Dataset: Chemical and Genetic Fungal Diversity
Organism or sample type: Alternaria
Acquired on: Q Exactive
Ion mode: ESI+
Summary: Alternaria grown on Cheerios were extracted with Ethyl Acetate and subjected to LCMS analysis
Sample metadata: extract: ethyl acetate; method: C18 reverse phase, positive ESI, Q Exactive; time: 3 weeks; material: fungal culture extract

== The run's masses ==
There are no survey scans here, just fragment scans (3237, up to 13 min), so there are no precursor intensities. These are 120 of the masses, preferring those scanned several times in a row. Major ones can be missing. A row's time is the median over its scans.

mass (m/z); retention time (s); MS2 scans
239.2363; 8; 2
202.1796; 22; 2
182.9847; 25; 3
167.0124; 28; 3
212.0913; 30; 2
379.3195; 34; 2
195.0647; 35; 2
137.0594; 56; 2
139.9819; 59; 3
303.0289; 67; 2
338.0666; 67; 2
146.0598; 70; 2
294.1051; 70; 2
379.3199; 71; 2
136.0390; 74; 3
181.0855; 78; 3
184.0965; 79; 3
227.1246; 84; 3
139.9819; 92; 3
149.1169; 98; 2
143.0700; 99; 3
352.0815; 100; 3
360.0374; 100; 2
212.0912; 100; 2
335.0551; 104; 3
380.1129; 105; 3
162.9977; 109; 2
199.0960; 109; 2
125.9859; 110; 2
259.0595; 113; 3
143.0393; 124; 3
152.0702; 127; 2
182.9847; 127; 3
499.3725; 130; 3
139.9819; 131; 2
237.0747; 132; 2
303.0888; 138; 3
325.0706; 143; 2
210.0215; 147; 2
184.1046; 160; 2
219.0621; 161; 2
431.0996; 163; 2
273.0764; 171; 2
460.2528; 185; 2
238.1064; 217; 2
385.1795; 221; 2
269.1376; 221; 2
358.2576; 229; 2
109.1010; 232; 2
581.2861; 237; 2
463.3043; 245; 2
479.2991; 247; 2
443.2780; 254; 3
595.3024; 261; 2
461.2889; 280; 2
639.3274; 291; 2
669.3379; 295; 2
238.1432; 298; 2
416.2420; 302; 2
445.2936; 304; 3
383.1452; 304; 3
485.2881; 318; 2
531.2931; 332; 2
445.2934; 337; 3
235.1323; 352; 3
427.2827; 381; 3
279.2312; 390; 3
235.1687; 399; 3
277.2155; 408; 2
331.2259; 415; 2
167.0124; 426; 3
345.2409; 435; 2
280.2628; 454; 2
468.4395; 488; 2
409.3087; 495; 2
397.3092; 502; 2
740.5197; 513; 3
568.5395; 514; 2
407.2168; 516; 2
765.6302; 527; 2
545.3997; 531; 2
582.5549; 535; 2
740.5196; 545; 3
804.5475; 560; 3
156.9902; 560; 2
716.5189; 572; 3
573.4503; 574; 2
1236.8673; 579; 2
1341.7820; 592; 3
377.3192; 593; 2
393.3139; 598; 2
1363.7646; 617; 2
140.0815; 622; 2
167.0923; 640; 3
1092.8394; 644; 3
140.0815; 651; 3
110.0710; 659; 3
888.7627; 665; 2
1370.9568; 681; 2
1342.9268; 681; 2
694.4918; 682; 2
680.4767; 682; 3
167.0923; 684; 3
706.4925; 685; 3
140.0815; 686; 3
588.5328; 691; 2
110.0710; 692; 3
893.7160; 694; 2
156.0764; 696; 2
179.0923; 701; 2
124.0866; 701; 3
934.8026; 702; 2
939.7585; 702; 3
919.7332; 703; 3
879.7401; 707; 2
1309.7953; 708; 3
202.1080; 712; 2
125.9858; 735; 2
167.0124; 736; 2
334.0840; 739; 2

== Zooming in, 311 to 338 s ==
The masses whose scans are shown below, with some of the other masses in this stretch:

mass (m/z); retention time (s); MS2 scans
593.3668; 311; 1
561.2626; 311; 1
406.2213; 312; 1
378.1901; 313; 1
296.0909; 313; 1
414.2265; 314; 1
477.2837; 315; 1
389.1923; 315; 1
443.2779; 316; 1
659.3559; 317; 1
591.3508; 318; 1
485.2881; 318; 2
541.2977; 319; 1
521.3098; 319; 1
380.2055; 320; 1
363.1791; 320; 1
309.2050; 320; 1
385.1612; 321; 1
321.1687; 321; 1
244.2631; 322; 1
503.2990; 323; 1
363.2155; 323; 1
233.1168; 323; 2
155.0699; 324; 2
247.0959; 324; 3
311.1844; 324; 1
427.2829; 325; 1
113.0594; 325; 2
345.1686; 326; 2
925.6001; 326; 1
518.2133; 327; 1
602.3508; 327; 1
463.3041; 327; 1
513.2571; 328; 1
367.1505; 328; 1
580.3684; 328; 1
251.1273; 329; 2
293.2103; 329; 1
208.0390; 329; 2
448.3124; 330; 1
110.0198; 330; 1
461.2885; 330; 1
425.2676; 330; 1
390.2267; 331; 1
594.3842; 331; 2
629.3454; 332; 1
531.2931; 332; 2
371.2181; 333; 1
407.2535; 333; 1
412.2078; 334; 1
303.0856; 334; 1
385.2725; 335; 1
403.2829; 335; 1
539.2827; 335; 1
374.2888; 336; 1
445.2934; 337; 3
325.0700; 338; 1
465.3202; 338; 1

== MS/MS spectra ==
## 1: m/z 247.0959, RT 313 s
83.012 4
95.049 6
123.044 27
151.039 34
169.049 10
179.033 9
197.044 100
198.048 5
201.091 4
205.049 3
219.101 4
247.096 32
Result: C14H15O4+; most likely C14H14O4 as [M+H]+. No structure assigned.

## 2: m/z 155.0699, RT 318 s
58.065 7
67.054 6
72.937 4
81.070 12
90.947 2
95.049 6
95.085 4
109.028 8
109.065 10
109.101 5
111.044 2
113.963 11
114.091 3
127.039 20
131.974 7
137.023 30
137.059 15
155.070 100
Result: C8H11O3+; most likely C8H10O3 as [M+H]+. No structure assigned. Confidence 0.74.
Fragment ions: 67.054 C5H7+; 81.070 C6H9+; 95.049 C6H7O+; 109.028 C6H5O2+; 109.065 C7H9O+; 111.044 C6H7O2+; 127.039 C6H7O3+; 137.059 C8H9O2+; 155.070 C8H11O3+ precursor

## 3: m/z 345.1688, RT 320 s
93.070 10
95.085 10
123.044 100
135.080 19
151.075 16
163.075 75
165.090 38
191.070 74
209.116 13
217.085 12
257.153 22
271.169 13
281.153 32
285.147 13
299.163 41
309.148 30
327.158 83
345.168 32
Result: Ion formula C20H25O5+; adduct and structure open. Confidence 1.00.
Fragment ions: 93.070 C7H9+; 95.085 C7H11+; 123.044 C7H7O2+; 135.080 C9H11O+; 151.075 C9H11O2+; 163.075 C10H11O2+; 165.090 C10H13O2+; 191.070 C11H11O3+; 209.116 C12H17O3+; 217.085 C13H13O3+; 257.153 C17H21O2+; 271.169 C18H23O2+; 281.153 C19H21O2+; 285.147 C18H21O3+; 299.163 C19H23O3+; 309.148 C20H21O3+; 327.158 C20H23O4+; 345.168 C20H25O5+ precursor

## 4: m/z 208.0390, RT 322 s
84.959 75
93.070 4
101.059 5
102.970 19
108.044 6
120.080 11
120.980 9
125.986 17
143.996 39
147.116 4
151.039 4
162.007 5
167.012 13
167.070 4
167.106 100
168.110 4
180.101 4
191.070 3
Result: Likely calcium adduct ion: CaC7H10N3O2+. Confidence 0.53.

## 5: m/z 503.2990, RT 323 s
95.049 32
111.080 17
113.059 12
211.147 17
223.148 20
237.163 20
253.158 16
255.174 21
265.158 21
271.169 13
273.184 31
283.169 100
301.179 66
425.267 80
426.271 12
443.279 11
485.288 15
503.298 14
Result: Ion formula C29H43O7+; adduct and structure open. Confidence 1.00.
Fragment ions: 95.049 C6H7O+; 111.080 C7H11O+; 113.059 C6H9O2+; 211.147 C16H19+; 223.148 C17H19+; 237.163 C18H21+; 253.158 C18H21O+; 255.174 C18H23O+; 265.158 C19H21O+; 271.169 C18H23O2+; 273.184 C18H25O2+; 283.169 C19H23O2+; 301.179 C19H25O3+; 425.267 C27H37O4+; 443.279 C27H39O5+; 485.288 C29H41O6+; 503.298 C29H43O7+ precursor

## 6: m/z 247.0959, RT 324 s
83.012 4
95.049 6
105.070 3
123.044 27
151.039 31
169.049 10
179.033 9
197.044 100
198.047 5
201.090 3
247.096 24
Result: C14H15O4+; most likely C14H14O4 as [M+H]+. No structure assigned. Some main peaks are unassigned, so the spectrum may be mixed.

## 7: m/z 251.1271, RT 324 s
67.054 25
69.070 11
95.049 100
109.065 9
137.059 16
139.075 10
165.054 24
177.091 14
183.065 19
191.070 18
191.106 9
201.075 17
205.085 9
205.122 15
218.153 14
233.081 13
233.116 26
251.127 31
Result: C14H19O4+; most likely C14H18O4 as [M+H]+. No structure assigned. Confidence 0.96.
Fragment ions: 67.054 C5H7+; 69.070 C5H9+; 95.049 C6H7O+; 109.065 C7H9O+; 137.059 C8H9O2+; 139.075 C8H11O2+; 165.054 C9H9O3+; 177.091 C11H13O2+; 183.065 C9H11O4+; 191.070 C11H11O3+; 191.106 C12H15O2+; 205.085 C12H13O3+; 205.122 C13H17O2+; 233.116 C14H17O3+; 251.127 C14H19O4+ precursor
Ranked candidates for C14H18O4 [M+H]+: CC=CC=CC(=O)CCC1(C)OC(O)=C(C)C1=O: 15%; CC=CC=CC(=O)C1CC(C)(O)C(O)=C(C)C1=O (in silico): 3%; other: 82%

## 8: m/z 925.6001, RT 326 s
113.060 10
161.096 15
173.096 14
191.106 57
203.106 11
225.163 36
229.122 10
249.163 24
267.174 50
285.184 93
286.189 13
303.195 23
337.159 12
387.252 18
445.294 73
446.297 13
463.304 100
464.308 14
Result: Ion formula C54H85O12+; adduct and structure open. Confidence 0.92.
Fragment ions: 113.060 C6H9O2+; 161.096 C11H13O+; 173.096 C12H13O+; 191.106 C12H15O2+; 203.106 C13H15O2+; 225.163 C17H21+; 229.122 C15H17O2+; 249.163 C19H21+; 267.174 C19H23O+; 285.184 C19H25O2+; 303.195 C19H27O3+; 337.159 C25H21O+; 387.252 C24H35O4+; 445.294 C27H41O5+; 463.304 C27H43O6+

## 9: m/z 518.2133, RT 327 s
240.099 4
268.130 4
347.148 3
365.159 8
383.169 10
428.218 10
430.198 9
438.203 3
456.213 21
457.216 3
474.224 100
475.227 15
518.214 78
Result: C28H33NNaO7+; most likely C28H33NO7 as [M+Na]+. No structure assigned. Confidence 0.98.
Fragment ions: 240.099 C13H15NNaO2+; 365.159 C19H25O7+; 428.218 C26H31NNaO3+; 430.198 C25H29NNaO4+; 456.213 C27H31NNaO4+; 474.224 C27H33NNaO5+; 518.214 C28H33NNaO7+ precursor

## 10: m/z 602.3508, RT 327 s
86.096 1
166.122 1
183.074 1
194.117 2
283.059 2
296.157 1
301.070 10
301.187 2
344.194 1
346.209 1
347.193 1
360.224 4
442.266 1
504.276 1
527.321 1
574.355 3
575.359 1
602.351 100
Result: C29H49N5NaO7+; most likely C29H49N5O7 as [M+Na]+. No structure assigned. Confidence 0.99.
Fragment ions: 86.096 C5H12N+; 166.122 C10H16NO+; 183.074 C6H12N2NaO3+; 194.117 C11H16NO2+; 296.157 C12H23N3NaO4+; 344.194 C17H27N3NaO3+; 504.276 C23H39N5NaO6+; 527.321 C29H43N4O5+; 574.355 C28H49N5NaO6+; 602.351 C29H49N5NaO7+ precursor

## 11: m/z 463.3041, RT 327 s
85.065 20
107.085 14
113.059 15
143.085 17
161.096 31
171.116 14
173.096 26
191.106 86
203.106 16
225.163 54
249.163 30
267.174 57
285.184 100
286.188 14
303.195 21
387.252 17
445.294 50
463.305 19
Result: Ion formula C27H43O6+; adduct and structure open. Confidence 1.00. Likely class: Steroids and steroid derivatives.
Fragment ions: 85.065 C5H9O+; 107.085 C8H11+; 113.059 C6H9O2+; 143.085 C11H11+; 161.096 C11H13O+; 171.116 C13H15+; 173.096 C12H13O+; 191.106 C12H15O2+; 203.106 C13H15O2+; 225.163 C17H21+; 249.163 C19H21+; 285.184 C19H25O2+; 303.195 C19H27O3+; 387.252 C24H35O4+; 445.294 C27H41O5+; 463.305 C27H43O6+ precursor

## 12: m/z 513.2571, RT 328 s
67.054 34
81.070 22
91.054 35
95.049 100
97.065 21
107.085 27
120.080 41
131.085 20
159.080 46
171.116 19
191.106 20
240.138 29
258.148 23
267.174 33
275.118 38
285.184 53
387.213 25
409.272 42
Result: Comes out with scan 9, and together they fit one molecule, C28H33NO7, as [M+Na]+ there and [M+NH4]+ here. So this ion is probably C28H37N2O7+.
Fragment ions: 67.054 C5H7+; 81.070 C6H9+; 91.054 C7H7+; 95.049 C6H7O+; 97.065 C6H9O+; 107.085 C8H11+; 120.080 C8H10N+; 131.085 C10H11+; 159.080 C11H11O+; 171.116 C13H15+; 191.106 C12H15O2+; 240.138 C16H18NO+; 258.148 C16H20NO2+; 267.174 C19H23O+; 275.118 C18H15N2O+; 285.184 C19H25O2+; 409.272 C27H37O3+
Ranked candidates for C28H33NO7 [M+NH4]+: CC1=C(C)C2C(Cc3ccccc3)NC(=O)C23OC(=O)OC=CC(C)(O)C(=O)C(C)CC=CC3C1O: 15%; Cytochalasine, CC1CC=CC2C3OC3(C)C(C)C3C(Cc4ccccc4)NC(=O)C23OC(=O)OC=CC(C)(O)C1=O: 12%; other: 73%

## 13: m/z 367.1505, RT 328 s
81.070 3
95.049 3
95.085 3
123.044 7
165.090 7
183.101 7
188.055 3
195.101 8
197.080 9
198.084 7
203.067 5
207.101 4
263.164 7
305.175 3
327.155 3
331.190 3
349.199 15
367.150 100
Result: Small ions: 123.044 C7H7O2+, 95.085 C7H11+, 95.049 C6H7O+, 81.070 C6H9+.

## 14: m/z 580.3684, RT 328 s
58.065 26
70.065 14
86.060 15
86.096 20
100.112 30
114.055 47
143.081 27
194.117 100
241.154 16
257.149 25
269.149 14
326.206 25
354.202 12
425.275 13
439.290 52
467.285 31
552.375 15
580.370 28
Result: Elutes with scan 10, and the two masses fit one molecule, C29H49N5O7, as [M+Na]+ there and [M+H]+ here. [M+H]+ of C29H49N5O7; a weak lead is CCC(C)C1NC(=O)C2CCCN2C(=O)C(C(C)C)OC(=O)CCNC(=O)C(C)N(C)C(=O)C(C(C)C)N(C)C1=O or something close to it. Confidence 0.51.
Fragment ions: 58.065 C3H8N+; 70.065 C4H8N+; 86.060 C4H8NO+; 86.096 C5H12N+; 100.112 C6H14N+; 114.055 C5H8NO2+; 143.081 C6H11N2O2+; 194.117 C11H16NO2+; 241.154 C12H21N2O3+; 257.149 C12H21N2O4+; 269.149 C13H21N2O4+; 326.206 C16H28N3O4+; 354.202 C17H28N3O5+; 425.275 C21H37N4O5+; 439.290 C22H39N4O5+; 467.285 C23H39N4O6+; 552.375 C28H50N5O6+; 580.370 C29H50N5O7+ precursor

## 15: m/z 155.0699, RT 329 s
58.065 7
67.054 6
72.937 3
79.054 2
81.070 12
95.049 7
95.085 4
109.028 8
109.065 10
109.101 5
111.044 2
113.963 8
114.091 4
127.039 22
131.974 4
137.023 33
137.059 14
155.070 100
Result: C8H11O3+; most likely C8H10O3 as [M+H]+. No structure assigned. Confidence 0.74.
Fragment ions: 67.054 C5H7+; 79.054 C6H7+; 81.070 C6H9+; 95.049 C6H7O+; 109.028 C6H5O2+; 109.065 C7H9O+; 111.044 C6H7O2+; 127.039 C6H7O3+; 137.059 C8H9O2+; 155.070 C8H11O3+ precursor

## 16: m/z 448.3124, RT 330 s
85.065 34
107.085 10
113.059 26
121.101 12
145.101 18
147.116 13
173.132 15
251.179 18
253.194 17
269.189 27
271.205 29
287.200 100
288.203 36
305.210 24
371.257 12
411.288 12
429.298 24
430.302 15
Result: Best ion formula, uncertain: C27H43O5+. The selected precursor is its M+1 isotope peak. Confidence 0.87.

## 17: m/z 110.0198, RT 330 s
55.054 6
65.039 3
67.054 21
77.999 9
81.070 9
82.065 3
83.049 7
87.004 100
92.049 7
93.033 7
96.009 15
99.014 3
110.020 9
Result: No annotation.

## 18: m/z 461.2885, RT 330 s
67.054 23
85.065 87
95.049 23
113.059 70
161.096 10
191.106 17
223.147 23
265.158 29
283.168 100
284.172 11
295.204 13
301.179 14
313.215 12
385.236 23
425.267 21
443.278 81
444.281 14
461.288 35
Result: Ion formula C27H41O6+; adduct and structure open. Confidence 1.00.
Fragment ions: 67.054 C5H7+; 85.065 C5H9O+; 95.049 C6H7O+; 113.059 C6H9O2+; 161.096 C11H13O+; 191.106 C12H15O2+; 223.147 C17H19+; 283.168 C19H23O2+; 295.204 C21H27O+; 301.179 C19H25O3+; 313.215 C21H29O2+; 385.236 C24H33O4+; 425.267 C27H37O4+; 443.278 C27H39O5+; 461.288 C27H41O6+ precursor

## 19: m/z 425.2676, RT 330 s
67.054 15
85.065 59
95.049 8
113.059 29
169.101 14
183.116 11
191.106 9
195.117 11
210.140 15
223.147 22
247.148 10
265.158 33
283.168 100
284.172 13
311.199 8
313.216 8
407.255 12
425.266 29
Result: Ion formula C27H37O4+; adduct and structure open. Confidence 1.00.
Fragment ions: 67.054 C5H7+; 85.065 C5H9O+; 95.049 C6H7O+; 113.059 C6H9O2+; 169.101 C13H13+; 183.116 C14H15+; 191.106 C12H15O2+; 195.117 C15H15+; 210.140 C16H18+•; 223.147 C17H19+; 247.148 C19H19+; 265.158 C19H21O+; 283.168 C19H23O2+; 311.199 C21H27O2+; 313.216 C21H29O2+; 425.266 C27H37O4+ precursor

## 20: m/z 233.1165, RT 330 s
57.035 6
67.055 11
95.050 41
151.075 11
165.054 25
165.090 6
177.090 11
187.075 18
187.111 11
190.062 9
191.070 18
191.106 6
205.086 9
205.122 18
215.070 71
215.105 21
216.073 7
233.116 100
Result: Ion formula C14H17O3+; adduct and structure open.

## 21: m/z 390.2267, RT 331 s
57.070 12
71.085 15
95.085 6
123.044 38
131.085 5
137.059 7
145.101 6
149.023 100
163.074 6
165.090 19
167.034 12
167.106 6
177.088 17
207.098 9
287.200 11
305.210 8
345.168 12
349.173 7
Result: C22H32NO5+; most likely C22H28O5 as [M+NH4]+. No structure assigned. Confidence 0.75.
Fragment ions: 57.070 C4H9+; 71.085 C5H11+; 95.085 C7H11+; 123.044 C7H7O2+; 131.085 C10H11+; 137.059 C8H9O2+; 145.101 C11H13+; 149.023 C8H5O3+; 163.074 C10H11O2+; 165.090 C10H13O2+; 167.034 C8H7O4+; 167.106 C10H15O2+; 287.200 C19H27O2+; 305.210 C19H29O3+; 345.168 C20H25O5+

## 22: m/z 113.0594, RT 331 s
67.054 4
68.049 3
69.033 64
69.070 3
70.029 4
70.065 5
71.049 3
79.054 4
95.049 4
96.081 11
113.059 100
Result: Ion formula C6H9O2+; adduct and structure open. Confidence 1.00.
Fragment ions: 67.054 C5H7+; 69.033 C4H5O+; 69.070 C5H9+; 71.049 C4H7O+; 95.049 C6H7O+; 113.059 C6H9O2+ precursor
Ranked candidates for C6H10O3 [M+H-H2O]+: (Hydroxyethyl)methacrylate, C=C(C)C(=O)OCCO: 39%; other: 61%

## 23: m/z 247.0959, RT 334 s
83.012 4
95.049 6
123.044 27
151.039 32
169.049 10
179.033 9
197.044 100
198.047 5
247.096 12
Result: C14H15O4+; most likely C14H14O4 as [M+H]+. No structure assigned. Some main peaks are unassigned, so the spectrum may be mixed.

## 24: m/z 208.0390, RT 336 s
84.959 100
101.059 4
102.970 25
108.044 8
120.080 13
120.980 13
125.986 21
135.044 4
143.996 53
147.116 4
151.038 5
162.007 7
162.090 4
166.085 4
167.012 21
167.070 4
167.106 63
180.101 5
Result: Likely calcium adduct ion: CaC7H10N3O2+. Confidence 0.53.

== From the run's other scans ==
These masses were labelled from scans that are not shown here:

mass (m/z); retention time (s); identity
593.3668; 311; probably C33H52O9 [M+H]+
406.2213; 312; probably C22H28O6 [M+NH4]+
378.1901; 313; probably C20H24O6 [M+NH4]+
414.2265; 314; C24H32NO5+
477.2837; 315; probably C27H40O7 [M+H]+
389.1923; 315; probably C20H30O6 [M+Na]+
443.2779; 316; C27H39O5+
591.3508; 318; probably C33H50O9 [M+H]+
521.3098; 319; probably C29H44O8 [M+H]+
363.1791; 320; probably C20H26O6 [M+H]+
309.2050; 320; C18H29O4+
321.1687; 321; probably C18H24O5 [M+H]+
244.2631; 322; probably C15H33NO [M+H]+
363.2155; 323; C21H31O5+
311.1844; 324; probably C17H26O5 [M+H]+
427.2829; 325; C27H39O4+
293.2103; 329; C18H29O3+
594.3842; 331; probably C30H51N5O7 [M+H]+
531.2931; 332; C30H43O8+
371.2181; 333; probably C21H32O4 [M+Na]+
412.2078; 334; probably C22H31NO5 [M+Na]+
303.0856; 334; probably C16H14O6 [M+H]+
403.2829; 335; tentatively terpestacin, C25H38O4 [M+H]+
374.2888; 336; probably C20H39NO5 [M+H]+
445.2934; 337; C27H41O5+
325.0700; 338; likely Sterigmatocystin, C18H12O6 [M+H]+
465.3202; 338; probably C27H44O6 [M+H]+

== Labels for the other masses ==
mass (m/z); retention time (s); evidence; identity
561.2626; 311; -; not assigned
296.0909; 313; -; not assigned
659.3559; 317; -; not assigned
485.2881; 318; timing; probably [M+H-2H2O]+ of the molecule that gives 521.3098 (C29H44O8)
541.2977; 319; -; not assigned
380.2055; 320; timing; probably [M+NH4]+ of the molecule that gives 363.1791 (C20H26O6)
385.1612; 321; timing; probably [M+Na]+ of the molecule that gives 363.1791 (C20H26O6)
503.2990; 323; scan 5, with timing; probably [M+H-H2O]+ of the molecule that gives 521.3098 (C29H44O8)
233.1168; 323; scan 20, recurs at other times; probably C14H17O3+ (perhaps background, or a peak's tail)
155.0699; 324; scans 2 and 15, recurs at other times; probably C8H10O3 [M+H]+ (perhaps background, or a peak's tail)
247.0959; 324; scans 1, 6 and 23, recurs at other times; probably C14H14O4 [M+H]+ (perhaps background, or a peak's tail)
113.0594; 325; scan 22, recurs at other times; C6H9O2+ (perhaps background, or a peak's tail)
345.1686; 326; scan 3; C20H25O5+
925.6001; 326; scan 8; C54H85O12+
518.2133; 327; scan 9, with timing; probably [M+Na]+ of the molecule that gives 513.2571 (C28H33NO7)
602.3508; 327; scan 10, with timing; probably [M+Na]+ of the molecule that gives 580.3684 (C29H49N5O7)
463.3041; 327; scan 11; C27H43O6+
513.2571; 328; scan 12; probably C28H33NO7 [M+NH4]+
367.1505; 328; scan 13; not assigned
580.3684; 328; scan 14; tentatively CCC(C)C1NC(=O)C2CCCN2C(=O)C(C(C)C)OC(=O)CCNC(=O)C(C)N(C)C(=O)C(C(C)C)N(C)C1=O or an isomer, C29H49N5O7 [M+H]+
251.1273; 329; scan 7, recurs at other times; probably C14H18O4 [M+H]+ (perhaps background, or a peak's tail)
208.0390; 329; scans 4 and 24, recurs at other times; probably a calcium adduct ion (perhaps background, or a peak's tail)
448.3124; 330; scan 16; perhaps an isotope peak of C27H43O5+
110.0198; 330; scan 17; not assigned
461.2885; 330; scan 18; C27H41O6+
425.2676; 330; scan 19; C27H37O4+
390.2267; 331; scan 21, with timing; probably [M+H]+ of the molecule that gives 412.2078 (C22H31NO5)
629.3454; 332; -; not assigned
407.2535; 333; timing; probably [M+NH4]+ of the molecule that gives 412.2078 (C22H31NO5)
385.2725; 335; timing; probably [M+H-H2O]+ of the molecule that gives 403.2829 (tentatively terpestacin)
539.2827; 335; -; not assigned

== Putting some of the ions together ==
- At 319 s, 3 masses probably come from one molecule, C29H44O8: 521.3098 [M+H]+, 503.2990 [M+H-H2O]+ and 485.2881 [M+H-2H2O]+.
- At 320 s, 3 masses probably come from one molecule, C20H26O6: 363.1791 [M+H]+, 385.1612 [M+Na]+ and 380.2055 [M+NH4]+.
- At 328 s, 2 masses probably come from one molecule, C28H33NO7: 513.2571 [M+NH4]+ and 518.2133 [M+Na]+.
- At 328 s, 2 masses probably come from one molecule, tentatively CCC(C)C1NC(=O)C2CCCN2C(=O)C(C(C)C)OC(=O)CCNC(=O)C(C)N(C)C(=O)C(C(C)C)N(C)C1=O or an isomer (C29H49N5O7): 580.3684 [M+H]+ and 602.3508 [M+Na]+.
- At 334 s, 3 masses probably come from one molecule, C22H31NO5: 412.2078 [M+Na]+, 390.2267 [M+H]+ and 407.2535 [M+NH4]+.
- At 335 s, 2 masses probably come from one molecule, tentatively terpestacin (C25H38O4): 403.2829 [M+H]+ and 385.2725 [M+H-H2O]+.